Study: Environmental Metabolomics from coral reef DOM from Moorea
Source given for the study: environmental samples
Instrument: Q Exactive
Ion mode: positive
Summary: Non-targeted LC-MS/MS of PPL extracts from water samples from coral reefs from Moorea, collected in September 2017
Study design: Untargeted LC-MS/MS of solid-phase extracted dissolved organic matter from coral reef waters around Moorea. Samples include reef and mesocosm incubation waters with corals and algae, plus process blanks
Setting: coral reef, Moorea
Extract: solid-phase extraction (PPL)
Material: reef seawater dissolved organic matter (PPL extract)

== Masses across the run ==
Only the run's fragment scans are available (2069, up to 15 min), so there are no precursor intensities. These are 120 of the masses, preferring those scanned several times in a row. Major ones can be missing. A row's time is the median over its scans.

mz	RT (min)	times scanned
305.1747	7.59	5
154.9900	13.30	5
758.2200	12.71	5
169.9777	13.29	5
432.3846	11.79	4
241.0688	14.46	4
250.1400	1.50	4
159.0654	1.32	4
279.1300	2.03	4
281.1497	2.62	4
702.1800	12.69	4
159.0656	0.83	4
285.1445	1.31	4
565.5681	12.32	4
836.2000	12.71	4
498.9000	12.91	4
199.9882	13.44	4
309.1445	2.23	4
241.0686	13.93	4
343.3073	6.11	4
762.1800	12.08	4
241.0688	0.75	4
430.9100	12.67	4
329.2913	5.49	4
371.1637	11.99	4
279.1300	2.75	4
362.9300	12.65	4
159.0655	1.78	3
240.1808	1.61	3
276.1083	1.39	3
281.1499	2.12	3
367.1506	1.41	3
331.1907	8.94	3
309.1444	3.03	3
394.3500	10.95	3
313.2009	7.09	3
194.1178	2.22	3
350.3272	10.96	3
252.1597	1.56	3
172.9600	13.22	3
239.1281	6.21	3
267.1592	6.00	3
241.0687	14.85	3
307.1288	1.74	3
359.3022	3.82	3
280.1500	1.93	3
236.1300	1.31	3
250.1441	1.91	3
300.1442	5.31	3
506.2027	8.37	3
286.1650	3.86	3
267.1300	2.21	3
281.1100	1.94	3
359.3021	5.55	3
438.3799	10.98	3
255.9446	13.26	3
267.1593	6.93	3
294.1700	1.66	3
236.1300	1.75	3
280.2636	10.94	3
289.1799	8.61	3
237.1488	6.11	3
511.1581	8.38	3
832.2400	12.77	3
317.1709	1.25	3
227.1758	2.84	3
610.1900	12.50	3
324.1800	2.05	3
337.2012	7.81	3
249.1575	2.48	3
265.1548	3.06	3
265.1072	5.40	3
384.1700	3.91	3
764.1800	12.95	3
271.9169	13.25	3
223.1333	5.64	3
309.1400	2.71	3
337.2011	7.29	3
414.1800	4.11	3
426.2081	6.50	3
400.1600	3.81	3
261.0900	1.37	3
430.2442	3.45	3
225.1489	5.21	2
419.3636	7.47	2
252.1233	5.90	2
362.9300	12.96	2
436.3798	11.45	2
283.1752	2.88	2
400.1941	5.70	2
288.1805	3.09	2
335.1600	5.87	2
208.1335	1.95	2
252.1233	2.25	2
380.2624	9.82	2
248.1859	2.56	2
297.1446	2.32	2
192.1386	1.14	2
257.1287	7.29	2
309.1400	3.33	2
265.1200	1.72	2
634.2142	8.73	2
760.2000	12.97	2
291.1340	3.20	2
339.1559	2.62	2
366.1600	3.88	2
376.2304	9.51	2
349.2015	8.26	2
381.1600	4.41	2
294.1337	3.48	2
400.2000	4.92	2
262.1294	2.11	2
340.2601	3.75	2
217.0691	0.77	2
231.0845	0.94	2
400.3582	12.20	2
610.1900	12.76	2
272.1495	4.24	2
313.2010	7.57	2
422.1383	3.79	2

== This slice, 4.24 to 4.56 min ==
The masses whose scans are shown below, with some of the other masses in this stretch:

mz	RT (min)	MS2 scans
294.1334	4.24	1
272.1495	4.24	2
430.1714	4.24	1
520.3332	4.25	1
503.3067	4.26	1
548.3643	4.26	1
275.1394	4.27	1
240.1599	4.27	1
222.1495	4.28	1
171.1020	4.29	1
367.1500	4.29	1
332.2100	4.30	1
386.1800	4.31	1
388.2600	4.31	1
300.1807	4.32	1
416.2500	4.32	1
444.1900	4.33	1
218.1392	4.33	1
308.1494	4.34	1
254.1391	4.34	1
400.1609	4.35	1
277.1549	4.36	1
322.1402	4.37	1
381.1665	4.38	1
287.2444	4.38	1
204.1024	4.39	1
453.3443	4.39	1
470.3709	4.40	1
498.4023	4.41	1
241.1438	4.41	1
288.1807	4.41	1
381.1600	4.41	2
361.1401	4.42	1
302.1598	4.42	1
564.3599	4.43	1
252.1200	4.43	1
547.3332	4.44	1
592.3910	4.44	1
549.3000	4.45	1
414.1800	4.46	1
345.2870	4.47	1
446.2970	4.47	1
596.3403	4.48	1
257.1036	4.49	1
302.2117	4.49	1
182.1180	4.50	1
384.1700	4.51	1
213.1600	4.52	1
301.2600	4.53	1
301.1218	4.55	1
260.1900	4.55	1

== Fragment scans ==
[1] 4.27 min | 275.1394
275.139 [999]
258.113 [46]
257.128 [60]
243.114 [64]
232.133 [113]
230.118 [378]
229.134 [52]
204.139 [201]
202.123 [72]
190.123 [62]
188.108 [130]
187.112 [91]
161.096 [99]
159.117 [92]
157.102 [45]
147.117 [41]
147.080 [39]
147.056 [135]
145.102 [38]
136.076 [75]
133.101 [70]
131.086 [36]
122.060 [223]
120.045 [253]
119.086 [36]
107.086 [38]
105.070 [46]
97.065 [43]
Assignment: Composition C15H19N2O3+; not identified further.
Peak assignments:
- 97.065 = C6H9O+
- 105.070 = C8H9+
- 107.086 = C8H11+
- 119.086 = C9H11+
- 120.045 = C7H6NO+
- 122.060 = C7H8NO+
- 131.086 = C10H11+
- 133.101 = C10H13+
- 136.076 = C8H10NO+
- 145.102 = C11H13+
- 147.056 = C8H7N2O+
- 147.080 = C10H11O+
- 147.117 = C11H15+
- 157.102 = C12H13+
- 159.117 = C12H15+
- 161.096 = C11H13O+
- 187.112 = C13H15O+ (loss of C2H4N2O2)
- 188.108 = C12H14NO+ (loss of C3H5NO2)
- 190.123 = C12H16NO+ (loss of C3H3NO2)
- 202.123 = C13H16NO+ (loss of C2H3NO2)
- 204.139 = C13H18NO+ (loss of C2HNO2)
- 229.134 = C14H17N2O+ (loss of CH2O2)
- 230.118 = C14H16NO2+ (loss of CH3NO)
- 232.133 = C14H18NO2+ (loss of HNCO)
- 243.114 = C14H15N2O2+ (loss of CH4O)
- 258.113 = C15H16NO3+ (loss of NH3)
- 275.139 = C15H19N2O3+ (precursor)

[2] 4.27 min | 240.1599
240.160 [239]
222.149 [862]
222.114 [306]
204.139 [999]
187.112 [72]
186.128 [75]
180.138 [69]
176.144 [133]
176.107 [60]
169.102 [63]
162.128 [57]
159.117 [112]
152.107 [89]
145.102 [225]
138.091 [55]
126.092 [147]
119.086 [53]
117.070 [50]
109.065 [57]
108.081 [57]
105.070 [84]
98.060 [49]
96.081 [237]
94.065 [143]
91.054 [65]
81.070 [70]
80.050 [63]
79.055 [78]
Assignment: C13H22NO3+; most likely C13H21NO3 as [M+H]+. No structure assigned.
Peak assignments:
- 79.055 = C6H7+
- 80.050 = C5H6N+
- 81.070 = C6H9+
- 91.054 = C7H7+
- 94.065 = C6H8N+
- 96.081 = C6H10N+
- 98.060 = C5H8NO+
- 105.070 = C8H9+
- 108.081 = C7H10N+
- 109.065 = C7H9O+
- 117.070 = C9H9+
- 119.086 = C9H11+
- 126.092 = C7H12NO+
- 138.091 = C8H12NO+
- 145.102 = C11H13+
- 152.107 = C9H14NO+ (loss of C4H8O2)
- 159.117 = C12H15+
- 162.128 = C11H16N+ (loss of C2H6O3)
- 169.102 = C13H13+
- 176.107 = C11H14NO+
- 176.144 = C12H18N+ (loss of CH2O2 + H2O)
- 180.138 = C11H18NO+ (loss of C2H4O2)
- 186.128 = C13H16N+ (loss of 3 H2O)
- 187.112 = C13H15O+ (loss of 2 H2O + NH3)
- 204.139 = C13H18NO+ (loss of 2 H2O)
- 222.149 = C13H20NO2+ (loss of H2O)
- 240.160 = C13H22NO3+ (precursor)

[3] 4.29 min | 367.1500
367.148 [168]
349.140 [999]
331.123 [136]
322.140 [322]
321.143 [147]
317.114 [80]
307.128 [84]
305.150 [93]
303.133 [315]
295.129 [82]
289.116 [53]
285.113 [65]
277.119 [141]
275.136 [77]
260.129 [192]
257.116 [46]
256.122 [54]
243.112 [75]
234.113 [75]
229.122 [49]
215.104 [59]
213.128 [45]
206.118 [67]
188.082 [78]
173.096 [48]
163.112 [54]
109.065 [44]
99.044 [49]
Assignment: C17H23N2O7+; most likely C17H22N2O7 as [M+H]+. No structure assigned. A better scan would help confirm this.
Peak assignments:
- 99.044 = C5H7O2+
- 109.065 = C7H9O+
- 163.112 = C11H15O+
- 173.096 = C12H13O+
- 206.118 = C12H16NO2+
- 213.128 = C15H17O+
- 229.122 = C15H17O2+
- 234.113 = C13H16NO3+
- 243.112 = C14H15N2O2+
- 260.129 = C15H18NO3+
- 277.119 = C14H17N2O4+ (loss of C3H6O3)
- 295.129 = C14H19N2O5+ (loss of C3H4O2)
- 305.150 = C16H21N2O4+ (loss of CH2O3)
- 317.114 = C16H17N2O5+
- 349.140 = C17H21N2O6+ (loss of H2O)
- 367.148 = C17H23N2O7+ (precursor)

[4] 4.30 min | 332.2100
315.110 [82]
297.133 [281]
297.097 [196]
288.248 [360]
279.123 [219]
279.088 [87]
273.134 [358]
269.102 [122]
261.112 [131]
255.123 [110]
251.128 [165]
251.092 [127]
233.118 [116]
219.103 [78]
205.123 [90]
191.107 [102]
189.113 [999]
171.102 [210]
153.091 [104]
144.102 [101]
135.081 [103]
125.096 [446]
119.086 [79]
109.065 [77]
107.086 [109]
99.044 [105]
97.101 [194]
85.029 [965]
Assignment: By mass alone: 153.091 C9H13O2+, 144.102 C7H14NO2+, 125.096 C8H13O+, 119.086 C9H11+, 109.065 C7H9O+, 107.086 C8H11+, 99.044 C5H7O2+, 97.101 C7H13+, 85.029 C4H5O2+.

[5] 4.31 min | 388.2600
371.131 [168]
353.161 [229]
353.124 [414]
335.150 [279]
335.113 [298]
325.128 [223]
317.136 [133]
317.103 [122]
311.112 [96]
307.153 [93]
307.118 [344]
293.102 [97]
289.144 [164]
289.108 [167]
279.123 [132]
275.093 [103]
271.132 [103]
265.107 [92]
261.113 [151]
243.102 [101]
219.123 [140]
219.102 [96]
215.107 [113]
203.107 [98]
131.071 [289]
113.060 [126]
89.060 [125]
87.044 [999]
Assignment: By mass alone: 131.071 C6H11O3+, 113.060 C6H9O2+, 89.060 C4H9O2+, 87.044 C4H7O2+.

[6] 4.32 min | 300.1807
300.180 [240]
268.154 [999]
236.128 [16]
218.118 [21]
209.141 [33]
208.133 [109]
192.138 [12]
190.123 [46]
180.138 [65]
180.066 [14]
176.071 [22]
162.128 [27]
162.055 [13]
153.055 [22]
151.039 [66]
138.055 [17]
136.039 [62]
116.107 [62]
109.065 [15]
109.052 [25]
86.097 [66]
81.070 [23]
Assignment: Composition C15H26NO5+; not identified further.
Peak assignments:
- 86.097 = C5H12N+
- 116.107 = C6H14NO+
- 136.039 = C7H6NO2+
- 151.039 = C8H7O3+
- 180.138 = C11H18NO+
- 190.123 = C12H16NO+
- 208.133 = C12H18NO2+ (loss of C3H8O3)
- 268.154 = C14H22NO4+ (loss of CH4O)
- 300.180 = C15H26NO5+ (precursor)

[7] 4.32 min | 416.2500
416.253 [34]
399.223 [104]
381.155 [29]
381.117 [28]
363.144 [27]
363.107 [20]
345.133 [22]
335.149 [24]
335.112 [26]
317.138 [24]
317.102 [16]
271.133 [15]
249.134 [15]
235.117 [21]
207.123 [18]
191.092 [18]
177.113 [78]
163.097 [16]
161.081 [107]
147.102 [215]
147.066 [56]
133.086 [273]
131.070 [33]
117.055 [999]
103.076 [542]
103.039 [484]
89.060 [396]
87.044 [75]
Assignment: Tentatively COC(=O)COCCOCCOCCOCCOCCOCCOCCO or a related isomer (C17H34O10, [M+NH4]+).
Chance of each structure for C17H34O10 [M+NH4]+:
- COC(=O)COCCOCCOCCOCCOCCOCCOCCO (34%)
- something else (66%)
Peak assignments:
- 87.044 = C4H7O2+
- 89.060 = C4H9O2+
- 103.039 = C4H7O3+
- 103.076 = C5H11O2+
- 117.055 = C5H9O3+
- 133.086 = C6H13O3+
- 147.066 = C6H11O4+
- 147.102 = C7H15O3+
- 161.081 = C7H13O4+
- 177.113 = C8H17O4+
- 399.223 = C17H35O10+ (loss of NH3)
- 416.253 = C17H38NO10+ (precursor)

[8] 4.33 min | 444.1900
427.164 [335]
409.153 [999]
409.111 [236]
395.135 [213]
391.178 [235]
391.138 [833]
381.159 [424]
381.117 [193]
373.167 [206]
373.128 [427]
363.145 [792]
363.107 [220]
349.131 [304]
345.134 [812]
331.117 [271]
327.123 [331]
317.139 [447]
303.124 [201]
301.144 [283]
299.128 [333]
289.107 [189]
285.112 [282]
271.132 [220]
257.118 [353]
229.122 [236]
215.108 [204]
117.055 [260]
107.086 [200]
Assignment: Mass differences fit NH3 to 427.164, H2O + NH3 to 409.153. By mass alone: 117.055 C5H9O3+, 107.086 C8H11+.

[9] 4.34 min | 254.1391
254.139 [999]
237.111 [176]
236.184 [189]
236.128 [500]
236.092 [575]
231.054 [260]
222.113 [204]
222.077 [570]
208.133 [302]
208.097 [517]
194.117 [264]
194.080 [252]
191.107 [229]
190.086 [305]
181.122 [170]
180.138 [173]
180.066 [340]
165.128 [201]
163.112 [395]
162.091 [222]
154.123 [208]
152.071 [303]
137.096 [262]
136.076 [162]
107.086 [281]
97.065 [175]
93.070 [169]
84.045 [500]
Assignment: C13H20NO4+; most likely C13H19NO4 as [M+H]+. No structure assigned.
Peak assignments:
- 84.045 = C4H6NO+
- 93.070 = C7H9+
- 97.065 = C6H9O+
- 107.086 = C8H11+
- 136.076 = C8H10NO+
- 137.096 = C9H13O+
- 152.071 = C8H10NO2+
- 154.123 = C9H16NO+
- 162.091 = C10H12NO+ (loss of C3H8O3)
- 163.112 = C11H15O+ (loss of C2H5NO3)
- 165.128 = C11H17O+ (loss of C2H3NO3)
- 180.066 = C9H10NO3+ (loss of C4H10O)
- 180.138 = C11H18NO+ (loss of C2H2O3)
- 181.122 = C11H17O2+ (loss of C2H3NO2)
- 190.086 = C11H12NO2+
- 191.107 = C12H15O2+ (loss of CH5NO2)
- 194.117 = C11H16NO2+ (loss of C2H4O2)
- 208.097 = C11H14NO3+ (loss of C2H6O)
- 208.133 = C12H18NO2+ (loss of CH2O2)
- 222.113 = C12H16NO3+ (loss of CH4O)
- 236.128 = C13H18NO3+ (loss of H2O)
- 254.139 = C13H20NO4+ (precursor)

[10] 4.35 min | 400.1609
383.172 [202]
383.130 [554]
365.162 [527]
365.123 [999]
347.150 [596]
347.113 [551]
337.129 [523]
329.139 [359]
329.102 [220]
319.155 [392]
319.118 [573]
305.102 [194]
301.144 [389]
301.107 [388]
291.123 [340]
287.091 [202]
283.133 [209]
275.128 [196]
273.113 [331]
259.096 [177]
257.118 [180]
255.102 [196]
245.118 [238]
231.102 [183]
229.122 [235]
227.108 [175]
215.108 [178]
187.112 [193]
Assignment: C18H26NO9+; most likely C18H22O9 as [M+NH4]+. No structure assigned.
Peak assignments:
- 187.112 = C13H15O+
- 215.108 = C14H15O2+
- 227.108 = C15H15O2+
- 229.122 = C15H17O2+
- 231.102 = C14H15O3+
- 245.118 = C15H17O3+
- 255.102 = C16H15O3+
- 257.118 = C16H17O3+
- 259.096 = C15H15O4+
- 273.113 = C16H17O4+
- 275.128 = C16H19O4+
- 287.091 = C16H15O5+
- 291.123 = C16H19O5+
- 301.107 = C17H17O5+
- 305.102 = C16H17O6+
- 319.118 = C17H19O6+
- 329.102 = C18H17O6+
- 337.129 = C17H21O7+ (loss of CH5NO2)
- 347.113 = C18H19O7+ (loss of 2 H2O + NH3)
- 365.123 = C18H21O8+ (loss of H2O + NH3)

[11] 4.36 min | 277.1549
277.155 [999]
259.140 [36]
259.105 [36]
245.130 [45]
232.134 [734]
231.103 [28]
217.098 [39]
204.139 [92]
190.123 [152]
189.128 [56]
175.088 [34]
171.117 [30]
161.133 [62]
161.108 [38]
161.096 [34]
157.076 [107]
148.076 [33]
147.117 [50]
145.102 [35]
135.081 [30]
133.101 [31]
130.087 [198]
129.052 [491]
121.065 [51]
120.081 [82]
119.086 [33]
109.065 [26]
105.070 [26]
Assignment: C15H21N2O3+; most likely C15H20N2O3 as [M+H]+. No structure assigned.
Peak assignments:
- 119.086 = C9H11+
- 120.081 = C8H10N+
- 121.065 = C8H9O+
- 130.087 = C6H12NO2+
- 133.101 = C10H13+
- 135.081 = C9H11O+
- 145.102 = C11H13+
- 147.117 = C11H15+
- 148.076 = C9H10NO+
- 157.076 = C10H9N2+
- 161.096 = C11H13O+
- 161.108 = C10H13N2+
- 161.133 = C12H17+
- 171.117 = C13H15+
- 189.128 = C13H17O+ (loss of C2H4N2O2)
- 190.123 = C12H16NO+ (loss of C3H5NO2)
- 204.139 = C13H18NO+ (loss of C2H3NO2)
- 217.098 = C12H13N2O2+ (loss of C3H8O)
- 232.134 = C14H18NO2+ (loss of CH3NO)
- 245.130 = C14H17N2O2+ (loss of CH4O)
- 277.155 = C15H21N2O3+ (precursor)

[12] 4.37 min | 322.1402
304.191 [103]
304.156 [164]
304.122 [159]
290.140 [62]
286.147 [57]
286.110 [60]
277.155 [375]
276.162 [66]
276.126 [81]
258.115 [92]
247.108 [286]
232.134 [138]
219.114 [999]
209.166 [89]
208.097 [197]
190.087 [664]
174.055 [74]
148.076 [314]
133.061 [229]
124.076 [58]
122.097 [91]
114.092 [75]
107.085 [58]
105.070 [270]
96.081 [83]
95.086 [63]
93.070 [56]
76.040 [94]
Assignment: C15H20N3O5+; most likely C15H19N3O5 as [M+H]+. No structure assigned. Likely class: Carboxylic acids and derivatives.
Peak assignments:
- 76.040 = C2H6NO2+
- 93.070 = C7H9+
- 95.086 = C7H11+
- 96.081 = C6H10N+
- 105.070 = C8H9+
- 107.085 = C8H11+
- 114.092 = C6H12NO+
- 122.097 = C8H12N+
- 124.076 = C7H10NO+
- 133.061 = C4H9N2O3+
- 148.076 = C9H10NO+
- 174.055 = C10H8NO2+
- 190.087 = C11H12NO2+
- 208.097 = C11H14NO3+
- 219.114 = C12H15N2O2+
- 232.134 = C14H18NO2+ (loss of CH2N2O3)
- 247.108 = C13H15N2O3+ (loss of C2H5NO2)

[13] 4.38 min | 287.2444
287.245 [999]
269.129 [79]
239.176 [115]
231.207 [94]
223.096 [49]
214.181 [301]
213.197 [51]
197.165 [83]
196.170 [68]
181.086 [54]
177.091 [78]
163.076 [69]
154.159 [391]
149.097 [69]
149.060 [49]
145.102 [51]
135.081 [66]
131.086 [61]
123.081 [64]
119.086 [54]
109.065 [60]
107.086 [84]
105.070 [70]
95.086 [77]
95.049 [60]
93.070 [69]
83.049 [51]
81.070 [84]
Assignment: By mass alone: 154.159 C10H20N+, 107.086 C8H11+, 95.086 C7H11+, 93.070 C7H9+, 83.049 C5H7O+, 81.070 C6H9+. Tentative formulas, best first: C14H31N4O2+ 0.23.

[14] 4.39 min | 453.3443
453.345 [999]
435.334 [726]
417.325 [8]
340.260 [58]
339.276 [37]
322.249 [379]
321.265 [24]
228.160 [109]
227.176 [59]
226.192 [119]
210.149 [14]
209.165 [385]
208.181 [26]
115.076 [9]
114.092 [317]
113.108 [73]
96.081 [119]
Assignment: Composition C24H45N4O4+; not identified further. Likely class: Lactams.
Peak assignments:
- 96.081 = C6H10N+
- 113.108 = C6H13N2+
- 114.092 = C6H12NO+
- 209.165 = C12H21N2O+
- 226.192 = C12H24N3O+
- 227.176 = C12H23N2O2+
- 228.160 = C12H22NO3+
- 322.249 = C18H32N3O2+
- 339.276 = C18H35N4O2+
- 340.260 = C18H34N3O3+
- 435.334 = C24H43N4O3+ (loss of H2O)
- 453.345 = C24H45N4O4+ (precursor)

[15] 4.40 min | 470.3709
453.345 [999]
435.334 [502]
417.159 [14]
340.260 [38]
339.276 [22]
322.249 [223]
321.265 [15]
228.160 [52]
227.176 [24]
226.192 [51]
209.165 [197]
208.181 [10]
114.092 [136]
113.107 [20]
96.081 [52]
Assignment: [M+NH4]+ of C24H44N4O4; best candidate, uncertain: O=C1CCCCCNC(=O)CCCCCNC(=O)CCCCCNC(=O)CCCCCN1. Likely class: Lactams.
Chance of each structure for C24H44N4O4 [M+NH4]+:
- O=C1CCCCCNC(=O)CCCCCNC(=O)CCCCCNC(=O)CCCCCN1 (63%)
- something else (37%)
Peak assignments:
- 96.081 = C6H10N+
- 114.092 = C6H12NO+
- 209.165 = C12H21N2O+
- 226.192 = C12H24N3O+
- 228.160 = C12H22NO3+
- 322.249 = C18H32N3O2+
- 435.334 = C24H43N4O3+ (loss of H2O + NH3)
- 453.345 = C24H45N4O4+ (loss of NH3)

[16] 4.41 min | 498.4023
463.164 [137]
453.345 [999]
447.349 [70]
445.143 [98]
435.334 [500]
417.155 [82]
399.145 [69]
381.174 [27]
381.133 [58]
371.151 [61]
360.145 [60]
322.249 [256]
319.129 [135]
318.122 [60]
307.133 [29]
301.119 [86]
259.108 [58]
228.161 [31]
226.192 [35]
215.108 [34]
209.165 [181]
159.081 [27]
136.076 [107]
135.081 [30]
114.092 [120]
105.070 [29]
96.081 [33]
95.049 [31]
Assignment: Mass differences fit C2H7N to 453.345. By mass alone: 136.076 C8H10NO+, 114.092 C6H12NO+.

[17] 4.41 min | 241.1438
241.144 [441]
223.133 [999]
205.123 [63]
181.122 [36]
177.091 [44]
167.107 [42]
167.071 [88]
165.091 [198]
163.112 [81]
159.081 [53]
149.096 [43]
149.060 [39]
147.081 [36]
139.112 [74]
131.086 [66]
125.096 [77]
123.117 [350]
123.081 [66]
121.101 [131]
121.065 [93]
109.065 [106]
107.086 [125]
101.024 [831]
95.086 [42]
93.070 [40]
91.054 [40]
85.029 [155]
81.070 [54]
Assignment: C13H21O4+; most likely C13H20O4 as [M+H]+. No structure assigned.
Peak assignments:
- 81.070 = C6H9+
- 85.029 = C4H5O2+
- 91.054 = C7H7+
- 95.086 = C7H11+
- 101.024 = C4H5O3+
- 107.086 = C8H11+
- 109.065 = C7H9O+
- 121.065 = C8H9O+
- 121.101 = C9H13+
- 123.081 = C8H11O+
- 123.117 = C9H15+
- 125.096 = C8H13O+
- 131.086 = C10H11+
- 139.112 = C9H15O+
- 149.096 = C10H13O+ (loss of C3H8O3)
- 159.081 = C11H11O+
- 163.112 = C11H15O+ (loss of C2H6O3)
- 165.091 = C10H13O2+ (loss of C3H8O2)
- 167.071 = C9H11O3+ (loss of C4H10O)
- 167.107 = C10H15O2+ (loss of C3H6O2)
- 177.091 = C11H13O2+
- 205.123 = C13H17O2+ (loss of 2 H2O)
- 223.133 = C13H19O3+ (loss of H2O)
- 241.144 = C13H21O4+ (precursor)

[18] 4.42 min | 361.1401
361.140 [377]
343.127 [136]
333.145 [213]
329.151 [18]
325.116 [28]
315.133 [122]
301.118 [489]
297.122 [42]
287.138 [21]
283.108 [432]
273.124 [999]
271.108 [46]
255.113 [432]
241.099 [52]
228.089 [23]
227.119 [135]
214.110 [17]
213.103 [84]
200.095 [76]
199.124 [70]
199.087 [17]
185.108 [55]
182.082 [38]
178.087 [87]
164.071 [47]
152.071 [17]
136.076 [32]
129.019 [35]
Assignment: C18H21N2O6+; most likely C18H20N2O6 as [M+H]+. No structure assigned.
Chance of each structure for C18H20N2O6 [M+H]+:
- CC1=C(CCC(=O)O)C(=Cc2[nH]c(C=O)c(C)c2CCC(=O)O)NC1=O (in silico) (9%)
- Cc1c(-c2[nH]c(C=O)c(CCC(=O)O)c2C)[nH]c(C=O)c1CCC(=O)O (in silico) (3%)
- Cc1c(C=O)[nH]c(-c2[nH]c(C=O)c(C)c2CCC(=O)O)c1CCC(=O)O (in silico) (3%)
- something else (85%)
Peak assignments:
- 164.071 = C9H10NO2+
- 178.087 = C10H12NO2+
- 185.108 = C12H13N2+
- 199.124 = C13H15N2+
- 213.103 = C13H13N2O+
- 227.119 = C14H15N2O+
- 255.113 = C15H15N2O2+
- 271.108 = C15H15N2O3+ (loss of C3H6O3)
- 273.124 = C15H17N2O3+ (loss of C3H4O3)
- 283.108 = C16H15N2O3+ (loss of C2H6O3)
- 301.118 = C16H17N2O4+ (loss of C2H4O2)
- 333.145 = C17H21N2O5+ (loss of CO)
- 361.140 = C18H21N2O6+ (precursor)

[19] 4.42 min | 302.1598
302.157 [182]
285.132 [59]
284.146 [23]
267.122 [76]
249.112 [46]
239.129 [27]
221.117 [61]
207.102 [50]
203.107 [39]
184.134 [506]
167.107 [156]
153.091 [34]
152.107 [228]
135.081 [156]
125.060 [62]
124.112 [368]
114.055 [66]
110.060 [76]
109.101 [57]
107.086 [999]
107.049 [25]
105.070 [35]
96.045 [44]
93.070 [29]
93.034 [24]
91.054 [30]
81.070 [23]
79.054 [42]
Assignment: Composition C14H24NO6+; not identified further.
Peak assignments:
- 79.054 = C6H7+
- 96.045 = C5H6NO+
- 107.086 = C8H11+
- 109.101 = C8H13+
- 110.060 = C6H8NO+
- 114.055 = C5H8NO2+
- 124.112 = C8H14N+
- 125.060 = C7H9O2+
- 135.081 = C9H11O+
- 152.107 = C9H14NO+
- 167.107 = C10H15O2+
- 184.134 = C10H18NO2+
- 207.102 = C12H15O3+
- 221.117 = C13H17O3+
- 249.112 = C14H17O4+ (loss of 2 H2O + NH3)
- 267.122 = C14H19O5+ (loss of H2O + NH3)
- 302.157 = C14H24NO6+ (precursor)

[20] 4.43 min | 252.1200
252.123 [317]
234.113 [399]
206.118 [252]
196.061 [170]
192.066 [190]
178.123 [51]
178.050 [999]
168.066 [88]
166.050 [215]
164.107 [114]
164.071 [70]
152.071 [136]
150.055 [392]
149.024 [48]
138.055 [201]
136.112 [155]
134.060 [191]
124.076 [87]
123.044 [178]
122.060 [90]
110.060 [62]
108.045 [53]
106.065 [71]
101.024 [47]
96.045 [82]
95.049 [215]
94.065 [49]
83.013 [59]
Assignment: By mass alone: 136.112 C9H14N+, 124.076 C7H10NO+, 110.060 C6H8NO+, 96.045 C5H6NO+, 95.049 C6H7O+, 83.013 C4H3O2+.

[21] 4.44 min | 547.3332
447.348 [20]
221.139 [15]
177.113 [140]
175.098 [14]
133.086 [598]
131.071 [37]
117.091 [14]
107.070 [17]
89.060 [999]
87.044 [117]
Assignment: [M+H]+ of C24H50O13, probably dodecaethylene glycol, OCCOCCOCCOCCOCCOCCOCCOCCOCCOCCOCCOCCO. Likely class: Organooxygen compounds.
Chance of each structure for C24H50O13 [M+H]+:
- dodecaethylene glycol, OCCOCCOCCOCCOCCOCCOCCOCCOCCOCCOCCOCCO (84%)
- something else (16%)
Peak assignments:
- 87.044 = C4H7O2+
- 89.060 = C4H9O2+ (*CCOCCO)
- 133.086 = C6H13O3+ (*CCOCCOCCO)
- 177.113 = C8H17O4+ (*CCOCCOCCOCCO)

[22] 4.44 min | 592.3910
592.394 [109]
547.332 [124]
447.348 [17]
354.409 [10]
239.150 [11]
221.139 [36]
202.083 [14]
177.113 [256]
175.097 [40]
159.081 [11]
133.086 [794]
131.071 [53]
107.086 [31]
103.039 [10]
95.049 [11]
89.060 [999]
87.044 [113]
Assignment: C26H58NO13+; most likely C26H54O13 as [M+NH4]+. No structure assigned. Likely class: Organooxygen compounds.
Chance of each structure for C26H54O13 [M+NH4]+:
- CCOCCOCCOCCOCCOCCOCCOCCOCCOCCOCCOCCOCCO (43%)
- OCCOCCOCCOCCOCCOCCCCOCCOCCOCCOCCOCCOCCO (5%)
- something else (52%)
Peak assignments:
- 87.044 = C4H7O2+
- 89.060 = C4H9O2+
- 131.071 = C6H11O3+
- 133.086 = C6H13O3+
- 177.113 = C8H17O4+
- 547.332 = C24H51O13+ (loss of C2H7N)
- 592.394 = C26H58NO13+ (precursor)

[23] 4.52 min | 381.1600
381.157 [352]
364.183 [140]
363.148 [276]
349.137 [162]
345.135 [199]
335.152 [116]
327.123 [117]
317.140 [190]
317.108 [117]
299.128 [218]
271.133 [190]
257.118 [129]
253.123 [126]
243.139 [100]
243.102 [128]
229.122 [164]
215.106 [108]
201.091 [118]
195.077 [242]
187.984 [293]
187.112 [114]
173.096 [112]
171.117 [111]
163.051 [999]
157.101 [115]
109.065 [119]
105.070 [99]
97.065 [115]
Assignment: Likely calcium adduct ion: CaC13H31N3O5S+. A better scan would help confirm this.

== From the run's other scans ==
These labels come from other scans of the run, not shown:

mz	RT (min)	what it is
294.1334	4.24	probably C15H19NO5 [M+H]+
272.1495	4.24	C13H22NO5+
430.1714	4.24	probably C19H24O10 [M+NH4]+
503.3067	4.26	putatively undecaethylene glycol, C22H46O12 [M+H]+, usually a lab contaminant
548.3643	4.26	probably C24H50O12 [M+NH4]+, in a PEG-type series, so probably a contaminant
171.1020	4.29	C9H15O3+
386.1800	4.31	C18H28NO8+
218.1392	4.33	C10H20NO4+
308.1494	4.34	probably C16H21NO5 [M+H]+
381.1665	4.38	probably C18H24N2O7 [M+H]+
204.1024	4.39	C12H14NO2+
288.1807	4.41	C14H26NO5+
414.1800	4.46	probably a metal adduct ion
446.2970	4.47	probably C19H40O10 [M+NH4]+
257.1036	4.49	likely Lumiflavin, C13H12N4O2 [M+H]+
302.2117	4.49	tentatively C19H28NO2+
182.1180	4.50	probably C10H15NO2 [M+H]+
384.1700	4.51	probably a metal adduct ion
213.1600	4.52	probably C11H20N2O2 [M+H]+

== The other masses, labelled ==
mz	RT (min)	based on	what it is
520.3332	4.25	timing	probably [M+NH4]+ of the molecule that gives 503.3067 (putatively undecaethylene glycol), usually a lab contaminant
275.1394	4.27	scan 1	C15H19N2O3+
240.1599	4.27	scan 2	probably C13H21NO3 [M+H]+
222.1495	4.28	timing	probably [M+H-H2O]+ of the molecule that gives 240.1599 (C13H21NO3)
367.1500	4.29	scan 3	probably C17H22N2O7 [M+H]+
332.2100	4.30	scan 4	unassigned
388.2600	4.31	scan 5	unassigned
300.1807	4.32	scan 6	C15H26NO5+
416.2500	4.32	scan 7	tentatively COC(=O)COCCOCCOCCOCCOCCOCCOCCO or an isomer, C17H34O10 [M+NH4]+, usually a lab contaminant
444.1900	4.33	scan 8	unassigned
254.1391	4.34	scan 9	probably C13H19NO4 [M+H]+
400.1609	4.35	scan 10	probably C18H22O9 [M+NH4]+
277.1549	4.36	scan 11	probably C15H20N2O3 [M+H]+
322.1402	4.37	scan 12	probably C15H19N3O5 [M+H]+
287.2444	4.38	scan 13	unassigned
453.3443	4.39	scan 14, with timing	probably [M+H]+ of the molecule that gives 470.3709 (tentatively O=C1CCCCCNC(=O)CCCCCNC(=O)CCCCCNC(=O)CCCCCN1), usually a lab contaminant
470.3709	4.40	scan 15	tentatively O=C1CCCCCNC(=O)CCCCCNC(=O)CCCCCNC(=O)CCCCCN1, C24H44N4O4 [M+NH4]+, usually a lab contaminant
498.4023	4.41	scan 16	unassigned
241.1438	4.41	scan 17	probably C13H20O4 [M+H]+
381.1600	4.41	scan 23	probably a calcium adduct ion
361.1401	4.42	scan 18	probably C18H20N2O6 [M+H]+
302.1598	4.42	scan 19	C14H24NO6+
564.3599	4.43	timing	probably [M+NH4]+ of the molecule that gives 547.3332 (likely dodecaethylene glycol), usually a lab contaminant
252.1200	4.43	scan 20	unassigned
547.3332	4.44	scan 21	likely dodecaethylene glycol, C24H50O13 [M+H]+, usually a lab contaminant
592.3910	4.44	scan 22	probably C26H54O13 [M+NH4]+, in a PEG-type series, so probably a contaminant
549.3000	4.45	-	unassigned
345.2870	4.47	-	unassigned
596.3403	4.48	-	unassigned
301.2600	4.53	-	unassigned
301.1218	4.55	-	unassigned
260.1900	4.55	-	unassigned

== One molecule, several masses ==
- At 4.26 min, 2 masses probably come from one molecule, putatively undecaethylene glycol (C22H46O12), usually a lab contaminant: 503.3067 [M+H]+ and 520.3332 [M+NH4]+.
- At 4.27 min, 2 masses probably come from one molecule, C13H21NO3: 240.1599 [M+H]+ and 222.1495 [M+H-H2O]+.
- At 4.40 min, 2 masses probably come from one molecule, tentatively O=C1CCCCCNC(=O)CCCCCNC(=O)CCCCCNC(=O)CCCCCN1 (C24H44N4O4), usually a lab contaminant: 470.3709 [M+NH4]+ and 453.3443 [M+H]+.
- At 4.44 min, 2 masses probably come from one molecule, likely dodecaethylene glycol (C24H50O13), usually a lab contaminant: 547.3332 [M+H]+ and 564.3599 [M+NH4]+.